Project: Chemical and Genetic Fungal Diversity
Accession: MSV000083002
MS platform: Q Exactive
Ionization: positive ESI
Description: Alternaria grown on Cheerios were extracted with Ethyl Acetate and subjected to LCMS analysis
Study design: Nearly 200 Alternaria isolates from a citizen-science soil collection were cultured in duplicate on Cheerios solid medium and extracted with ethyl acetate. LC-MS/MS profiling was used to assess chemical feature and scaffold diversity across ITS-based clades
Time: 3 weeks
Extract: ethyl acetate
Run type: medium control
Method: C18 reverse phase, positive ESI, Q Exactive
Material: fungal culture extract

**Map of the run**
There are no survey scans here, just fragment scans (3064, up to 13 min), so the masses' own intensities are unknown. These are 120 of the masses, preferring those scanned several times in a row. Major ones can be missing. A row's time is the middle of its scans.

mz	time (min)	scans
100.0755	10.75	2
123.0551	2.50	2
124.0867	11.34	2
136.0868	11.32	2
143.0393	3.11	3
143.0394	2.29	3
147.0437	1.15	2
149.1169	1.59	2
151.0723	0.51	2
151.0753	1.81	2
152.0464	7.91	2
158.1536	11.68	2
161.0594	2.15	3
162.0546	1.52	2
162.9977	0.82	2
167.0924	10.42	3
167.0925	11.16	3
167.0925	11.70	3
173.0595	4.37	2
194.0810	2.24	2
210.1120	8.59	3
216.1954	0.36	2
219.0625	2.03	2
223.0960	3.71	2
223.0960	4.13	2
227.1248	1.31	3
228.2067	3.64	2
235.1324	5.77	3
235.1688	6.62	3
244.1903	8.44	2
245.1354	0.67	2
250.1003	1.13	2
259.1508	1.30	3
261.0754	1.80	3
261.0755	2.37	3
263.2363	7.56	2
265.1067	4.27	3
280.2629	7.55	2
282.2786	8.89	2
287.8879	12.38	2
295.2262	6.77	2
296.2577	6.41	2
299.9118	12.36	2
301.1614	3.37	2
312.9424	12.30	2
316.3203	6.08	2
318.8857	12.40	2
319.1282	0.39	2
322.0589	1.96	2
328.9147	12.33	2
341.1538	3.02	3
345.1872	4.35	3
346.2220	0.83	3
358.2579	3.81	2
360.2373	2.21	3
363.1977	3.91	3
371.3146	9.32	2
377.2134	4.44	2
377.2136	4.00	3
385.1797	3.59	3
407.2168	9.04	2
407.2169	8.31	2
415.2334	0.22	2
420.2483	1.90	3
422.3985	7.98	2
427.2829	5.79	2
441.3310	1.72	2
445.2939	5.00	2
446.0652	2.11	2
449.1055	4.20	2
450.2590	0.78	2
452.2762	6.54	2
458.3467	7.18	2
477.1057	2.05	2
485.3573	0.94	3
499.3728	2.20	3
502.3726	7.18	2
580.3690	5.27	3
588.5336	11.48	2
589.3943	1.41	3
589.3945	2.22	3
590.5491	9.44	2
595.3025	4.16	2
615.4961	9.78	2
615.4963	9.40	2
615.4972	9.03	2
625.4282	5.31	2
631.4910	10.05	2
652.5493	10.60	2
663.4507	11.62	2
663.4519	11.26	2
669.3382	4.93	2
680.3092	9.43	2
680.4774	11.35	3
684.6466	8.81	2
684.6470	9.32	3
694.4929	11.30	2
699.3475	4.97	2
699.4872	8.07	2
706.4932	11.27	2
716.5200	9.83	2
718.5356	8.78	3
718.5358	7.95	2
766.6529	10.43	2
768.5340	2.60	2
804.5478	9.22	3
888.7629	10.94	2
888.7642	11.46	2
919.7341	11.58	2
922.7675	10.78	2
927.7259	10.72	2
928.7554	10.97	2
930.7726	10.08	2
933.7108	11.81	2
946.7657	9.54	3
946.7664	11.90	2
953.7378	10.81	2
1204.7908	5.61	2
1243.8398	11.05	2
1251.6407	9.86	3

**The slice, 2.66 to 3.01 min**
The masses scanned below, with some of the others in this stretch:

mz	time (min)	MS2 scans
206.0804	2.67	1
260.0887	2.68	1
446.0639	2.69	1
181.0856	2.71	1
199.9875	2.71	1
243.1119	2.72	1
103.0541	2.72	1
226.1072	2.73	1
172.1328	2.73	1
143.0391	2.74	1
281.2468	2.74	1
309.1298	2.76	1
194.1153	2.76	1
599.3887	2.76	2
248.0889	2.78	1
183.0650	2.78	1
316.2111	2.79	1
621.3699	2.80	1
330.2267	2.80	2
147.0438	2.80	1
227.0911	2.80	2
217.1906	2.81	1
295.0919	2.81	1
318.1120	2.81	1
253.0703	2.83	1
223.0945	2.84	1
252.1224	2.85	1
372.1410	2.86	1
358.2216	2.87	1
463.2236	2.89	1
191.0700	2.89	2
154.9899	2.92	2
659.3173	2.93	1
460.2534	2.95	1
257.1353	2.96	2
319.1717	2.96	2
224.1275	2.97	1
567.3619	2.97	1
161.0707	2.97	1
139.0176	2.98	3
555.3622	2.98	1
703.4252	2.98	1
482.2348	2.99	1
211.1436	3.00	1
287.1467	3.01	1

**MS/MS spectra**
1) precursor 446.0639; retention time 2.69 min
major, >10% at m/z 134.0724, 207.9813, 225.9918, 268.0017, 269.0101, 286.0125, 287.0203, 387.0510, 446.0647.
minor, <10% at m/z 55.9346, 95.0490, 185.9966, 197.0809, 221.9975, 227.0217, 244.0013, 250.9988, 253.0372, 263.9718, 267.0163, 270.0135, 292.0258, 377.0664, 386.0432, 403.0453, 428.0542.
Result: Reads as iron adduct ion (FeC18H20N3O7+).

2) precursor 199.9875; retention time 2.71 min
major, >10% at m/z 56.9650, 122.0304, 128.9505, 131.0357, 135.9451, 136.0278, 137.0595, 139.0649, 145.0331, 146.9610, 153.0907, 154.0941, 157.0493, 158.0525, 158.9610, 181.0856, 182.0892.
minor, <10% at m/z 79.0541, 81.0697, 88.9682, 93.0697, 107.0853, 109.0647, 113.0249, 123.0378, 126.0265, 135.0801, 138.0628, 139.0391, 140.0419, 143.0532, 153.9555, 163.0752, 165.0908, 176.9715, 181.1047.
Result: Reads as iron adduct ion (FeC5H8N2O3+). A better scan would help confirm this.

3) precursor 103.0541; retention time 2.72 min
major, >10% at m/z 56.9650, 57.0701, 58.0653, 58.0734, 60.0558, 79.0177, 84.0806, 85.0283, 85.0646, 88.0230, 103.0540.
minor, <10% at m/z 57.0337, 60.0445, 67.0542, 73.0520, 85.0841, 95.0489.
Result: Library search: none. Formula: undetermined.

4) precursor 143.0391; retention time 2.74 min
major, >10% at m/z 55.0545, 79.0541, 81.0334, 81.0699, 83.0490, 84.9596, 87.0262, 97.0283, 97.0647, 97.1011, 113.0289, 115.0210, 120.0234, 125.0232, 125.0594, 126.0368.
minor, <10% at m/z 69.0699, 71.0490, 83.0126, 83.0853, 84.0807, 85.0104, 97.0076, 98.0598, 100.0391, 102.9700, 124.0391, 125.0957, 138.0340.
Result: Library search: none. Formula: undetermined. Mass differences fit CH2O to 113.0289. Small ions: 98.0598 C5H8NO+, 97.0647 C6H9O+, 83.0490 C5H7O+, 81.0699 C6H9+, 81.0334 C5H5O+, 79.0541 C6H7+, 71.0490 C4H7O+, 69.0699 C5H9+, 55.0545 C4H7+.

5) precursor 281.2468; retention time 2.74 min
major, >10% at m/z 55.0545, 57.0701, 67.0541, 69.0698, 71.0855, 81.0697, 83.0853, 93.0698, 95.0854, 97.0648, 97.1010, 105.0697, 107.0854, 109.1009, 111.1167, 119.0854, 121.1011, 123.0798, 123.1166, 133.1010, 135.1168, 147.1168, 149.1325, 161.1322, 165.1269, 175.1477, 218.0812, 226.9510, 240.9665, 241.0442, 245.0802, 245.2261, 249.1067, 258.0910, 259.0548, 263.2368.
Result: Composition C18H33O2+; not identified further.
Fragment ions:
- 55.0545 C4H7+
- 57.0701 C4H9+
- 67.0541 C5H7+
- 69.0698 C5H9+
- 71.0855 C5H11+
- 81.0697 C6H9+
- 83.0853 C6H11+
- 93.0698 C7H9+
- 95.0854 C7H11+
- 97.0648 C6H9O+
- 97.1010 C7H13+
- 105.0697 C8H9+
- 107.0854 C8H11+
- 109.1009 C8H13+
- 111.1167 C8H15+
- 119.0854 C9H11+
- 121.1011 C9H13+
- 123.0798 C8H11O+
- 123.1166 C9H15+
- 133.1010 C10H13+
- 135.1168 C10H15+
- 147.1168 C11H15+
- 149.1325 C11H17+
- 165.1269 C11H17O+
- 245.2261 C18H29+
- 263.2368 C18H31O+

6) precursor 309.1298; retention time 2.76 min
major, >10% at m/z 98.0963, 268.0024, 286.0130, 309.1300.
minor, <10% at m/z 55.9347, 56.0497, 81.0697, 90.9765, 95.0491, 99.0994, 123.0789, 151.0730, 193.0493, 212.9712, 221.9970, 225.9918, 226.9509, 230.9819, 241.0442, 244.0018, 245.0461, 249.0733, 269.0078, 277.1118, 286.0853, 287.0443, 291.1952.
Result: Ion formula probably C14H22NaO6+. This ion alone may not settle the call.

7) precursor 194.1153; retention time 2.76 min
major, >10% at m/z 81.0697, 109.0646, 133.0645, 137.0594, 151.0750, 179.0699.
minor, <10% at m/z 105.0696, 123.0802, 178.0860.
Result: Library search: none. Formula: undetermined. Small ions: 81.0697 C6H9+.

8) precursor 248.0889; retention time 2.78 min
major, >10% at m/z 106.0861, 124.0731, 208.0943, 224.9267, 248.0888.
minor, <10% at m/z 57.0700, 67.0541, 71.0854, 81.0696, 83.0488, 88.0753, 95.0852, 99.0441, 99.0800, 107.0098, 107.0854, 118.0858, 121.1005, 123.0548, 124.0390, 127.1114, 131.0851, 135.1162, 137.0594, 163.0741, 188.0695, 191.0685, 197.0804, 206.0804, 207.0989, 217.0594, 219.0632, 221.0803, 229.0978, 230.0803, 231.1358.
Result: Ion formula probably C11H15NNaO4+.
Fragment ions:
- 57.0700 C4H9+
- 67.0541 C5H7+
- 71.0854 C5H11+
- 81.0696 C6H9+
- 83.0488 C5H7O+
- 88.0753 C4H10NO+
- 95.0852 C7H11+
- 99.0441 C5H7O2+
- 99.0800 C6H11O+
- 106.0861 C4H12NO2+
- 107.0098 C4H4NaO2+
- 107.0854 C8H11+
- 118.0858 C5H12NO2+
- 121.1005 C9H13+
- 124.0390 C6H6NO2+
- 124.0731 C5H11NNaO+
- 127.1114 C8H15O+
- 131.0851 C10H11+
- 135.1162 C10H15+
- 137.0594 C8H9O2+
- 163.0741 C10H11O2+
- 188.0695 C11H10NO2+
- 197.0804 C10H13O4+
- 206.0804 C11H12NO3+
- 219.0632 C10H12NaO4+
- 248.0888 precursor

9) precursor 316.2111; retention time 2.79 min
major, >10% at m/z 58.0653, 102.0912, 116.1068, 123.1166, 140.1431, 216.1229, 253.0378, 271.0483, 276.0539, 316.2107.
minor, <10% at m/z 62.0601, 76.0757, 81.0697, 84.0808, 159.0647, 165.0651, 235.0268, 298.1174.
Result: Ion formula probably C16H30NO5+.
Fragment ions:
- 58.0653 C3H8N+
- 62.0601 C2H8NO+
- 76.0757 C3H10NO+
- 81.0697 C6H9+
- 84.0808 C5H10N+
- 102.0912 C5H12NO+
- 116.1068 C6H14NO+
- 123.1166 C9H15+
- 140.1431 C9H18N+
- 159.0647 C7H11O4+
- 216.1229 C10H18NO4+
- 316.2107 precursor
Ranked candidates for C16H29NO5 [M+H]+:
- COC(=O)CCC(=O)OCCN1C(C)(C)CC(O)CC1(C)C 20%
- C=C(CC(=O)OC)OOCCN1C(C)(C)CC(O)CC1(C)C 7%
- not listed 73%

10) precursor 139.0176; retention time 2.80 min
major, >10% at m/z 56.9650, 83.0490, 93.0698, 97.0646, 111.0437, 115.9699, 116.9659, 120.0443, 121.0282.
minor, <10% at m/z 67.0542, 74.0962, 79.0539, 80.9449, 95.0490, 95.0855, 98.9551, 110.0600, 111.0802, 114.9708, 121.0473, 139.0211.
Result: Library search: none. Formula: undetermined.

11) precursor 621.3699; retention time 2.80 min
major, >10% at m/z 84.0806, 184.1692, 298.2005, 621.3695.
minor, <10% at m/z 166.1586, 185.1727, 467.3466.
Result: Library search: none. Formula: undetermined. Small ions: 166.1586 C11H20N+, 84.0806 C5H10N+.

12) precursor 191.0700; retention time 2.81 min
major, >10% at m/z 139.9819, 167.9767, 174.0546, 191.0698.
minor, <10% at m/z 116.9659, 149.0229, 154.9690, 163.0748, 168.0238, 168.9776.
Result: Ion formula probably C11H11O3+. A better scan would help confirm this.

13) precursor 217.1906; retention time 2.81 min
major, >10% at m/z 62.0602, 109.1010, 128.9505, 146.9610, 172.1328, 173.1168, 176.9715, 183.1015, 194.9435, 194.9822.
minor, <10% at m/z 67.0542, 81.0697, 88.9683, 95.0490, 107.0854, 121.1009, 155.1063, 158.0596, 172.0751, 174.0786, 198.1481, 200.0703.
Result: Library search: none. Formula: undetermined. Mass differences fit C2H7N to 172.1328. Small ions: 172.1328 C9H18NO2+, 109.1010 C8H13+, 62.0602 C2H8NO+.

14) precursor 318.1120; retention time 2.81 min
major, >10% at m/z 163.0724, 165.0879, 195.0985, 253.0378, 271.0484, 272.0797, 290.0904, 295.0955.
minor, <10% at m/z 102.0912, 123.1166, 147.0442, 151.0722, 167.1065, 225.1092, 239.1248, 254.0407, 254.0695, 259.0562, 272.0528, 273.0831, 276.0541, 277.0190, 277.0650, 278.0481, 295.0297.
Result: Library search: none. Formula: undetermined. Small ions: 167.1065 C10H15O2+, 102.0912 C5H12NO+.

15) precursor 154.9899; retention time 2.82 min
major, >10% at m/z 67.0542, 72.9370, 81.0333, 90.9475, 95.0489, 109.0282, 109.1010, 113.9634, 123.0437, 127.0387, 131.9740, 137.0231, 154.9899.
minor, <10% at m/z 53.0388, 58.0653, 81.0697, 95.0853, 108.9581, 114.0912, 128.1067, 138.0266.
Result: Reads as iron adduct ion (FeC4H7N2O+).

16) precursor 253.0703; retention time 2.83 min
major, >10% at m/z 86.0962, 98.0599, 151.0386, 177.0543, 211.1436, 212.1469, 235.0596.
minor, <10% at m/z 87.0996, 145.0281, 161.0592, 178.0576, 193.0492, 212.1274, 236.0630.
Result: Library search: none. Formula: undetermined. Mass differences fit H2O to 235.0596. Small ions: 98.0599 C5H8NO+.

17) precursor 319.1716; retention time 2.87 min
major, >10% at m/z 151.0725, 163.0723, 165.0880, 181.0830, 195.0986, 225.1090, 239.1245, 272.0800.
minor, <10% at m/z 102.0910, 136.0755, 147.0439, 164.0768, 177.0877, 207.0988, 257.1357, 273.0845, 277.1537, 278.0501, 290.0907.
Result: Tentatively COCN(CO)c1nc(NCO)nc(N(COC)COC)n1 or a related isomer (C11H22N6O5, [M+H]+).
Fragment ions:
- 102.0910 C5H12NO+
- 136.0755 C8H10NO+
- 163.0723 C6H7N6+
- 165.0880 C6H9N6+
- 207.0988 C8H11N6O+
- 225.1090 C8H13N6O2+
- 239.1245 C9H15N6O2+
- 257.1357 C9H17N6O3+
Ranked candidates for C11H22N6O5 [M+H]+:
- COCN(CO)c1nc(NCO)nc(N(COC)COC)n1 30%
- COCNc1nc(N(CO)COC)nc(N(CO)COC)n1 24%
- not listed 46%

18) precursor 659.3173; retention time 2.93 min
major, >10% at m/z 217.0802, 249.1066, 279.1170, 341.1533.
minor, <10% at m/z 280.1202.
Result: Comes out with scan 17, and the two masses fit one molecule, C11H22N6O5, as [M+H]+ there and [2M+Na]+ here. So this ion is probably C22H44N12NaO10+.
Fragment ions:
- 217.0802 C7H10N6NaO+
- 249.1066 C8H14N6NaO2+

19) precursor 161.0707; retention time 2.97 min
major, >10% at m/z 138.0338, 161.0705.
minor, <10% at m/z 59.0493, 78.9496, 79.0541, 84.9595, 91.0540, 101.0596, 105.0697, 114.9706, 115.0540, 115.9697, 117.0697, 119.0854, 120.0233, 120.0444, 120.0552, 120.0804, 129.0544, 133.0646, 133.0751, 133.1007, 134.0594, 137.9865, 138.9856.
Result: Composition C9H9N2O+; not identified further. A better scan would help confirm this.

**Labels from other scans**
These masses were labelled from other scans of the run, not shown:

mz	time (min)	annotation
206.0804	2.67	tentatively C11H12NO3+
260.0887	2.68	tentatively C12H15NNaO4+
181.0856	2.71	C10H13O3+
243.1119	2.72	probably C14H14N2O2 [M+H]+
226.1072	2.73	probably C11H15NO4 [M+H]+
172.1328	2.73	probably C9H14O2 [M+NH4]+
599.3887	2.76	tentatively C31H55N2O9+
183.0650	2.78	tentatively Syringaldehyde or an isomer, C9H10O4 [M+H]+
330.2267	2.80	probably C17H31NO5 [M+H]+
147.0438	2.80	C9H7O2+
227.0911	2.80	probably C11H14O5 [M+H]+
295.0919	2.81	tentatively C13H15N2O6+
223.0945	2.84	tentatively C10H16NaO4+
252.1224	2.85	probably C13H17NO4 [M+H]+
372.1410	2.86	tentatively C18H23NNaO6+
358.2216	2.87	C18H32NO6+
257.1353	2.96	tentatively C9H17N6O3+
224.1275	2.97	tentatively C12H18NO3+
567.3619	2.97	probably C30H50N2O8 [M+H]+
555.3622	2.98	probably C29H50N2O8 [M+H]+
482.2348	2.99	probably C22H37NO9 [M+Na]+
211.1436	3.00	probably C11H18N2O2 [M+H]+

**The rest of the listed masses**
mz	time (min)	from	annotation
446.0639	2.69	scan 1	probably an iron adduct ion
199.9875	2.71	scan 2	probably an iron adduct ion
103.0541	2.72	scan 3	no label
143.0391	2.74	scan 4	no label
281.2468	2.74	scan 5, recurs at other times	C18H33O2+ (perhaps background, or a peak's tail)
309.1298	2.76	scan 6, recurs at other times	tentatively C14H22NaO6+ (perhaps background, or a peak's tail)
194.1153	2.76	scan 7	no label
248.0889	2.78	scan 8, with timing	probably [M+Na]+ of the molecule that gives 226.1072 (C11H15NO4)
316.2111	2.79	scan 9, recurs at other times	tentatively C16H30NO5+ (perhaps background, or a peak's tail)
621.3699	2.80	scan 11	no label
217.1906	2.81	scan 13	no label
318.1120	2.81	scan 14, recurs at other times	no label (perhaps background, or a peak's tail)
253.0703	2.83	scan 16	no label
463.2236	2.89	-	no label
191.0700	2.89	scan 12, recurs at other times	tentatively C11H11O3+ (perhaps background, or a peak's tail)
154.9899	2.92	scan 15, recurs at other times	probably an iron adduct ion (perhaps background, or a peak's tail)
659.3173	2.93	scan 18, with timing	probably [2M+Na]+ of the molecule that gives 319.1717 (tentatively COCN(CO)c1nc(NCO)nc(N(COC)COC)n1 or an isomer), usually a lab contaminant
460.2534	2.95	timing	probably [M+H]+ of the molecule that gives 482.2348 (C22H37NO9)
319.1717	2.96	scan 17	tentatively COCN(CO)c1nc(NCO)nc(N(COC)COC)n1 or an isomer, C11H22N6O5 [M+H]+, usually a lab contaminant
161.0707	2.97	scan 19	probably C9H9N2O+
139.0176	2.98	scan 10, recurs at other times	no label (perhaps background, or a peak's tail)
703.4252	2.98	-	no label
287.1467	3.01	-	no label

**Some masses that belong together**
- At 2.73 min, 2 masses probably come from one molecule, C11H15NO4: 226.1072 [M+H]+ and 248.0889 [M+Na]+.
- At 2.96 min, 2 masses probably come from one molecule, tentatively COCN(CO)c1nc(NCO)nc(N(COC)COC)n1 or an isomer (C11H22N6O5), usually a lab contaminant: 319.1717 [M+H]+ and 659.3173 [2M+Na]+.
- At 2.99 min, 2 masses probably come from one molecule, C22H37NO9: 482.2348 [M+Na]+ and 460.2534 [M+H]+.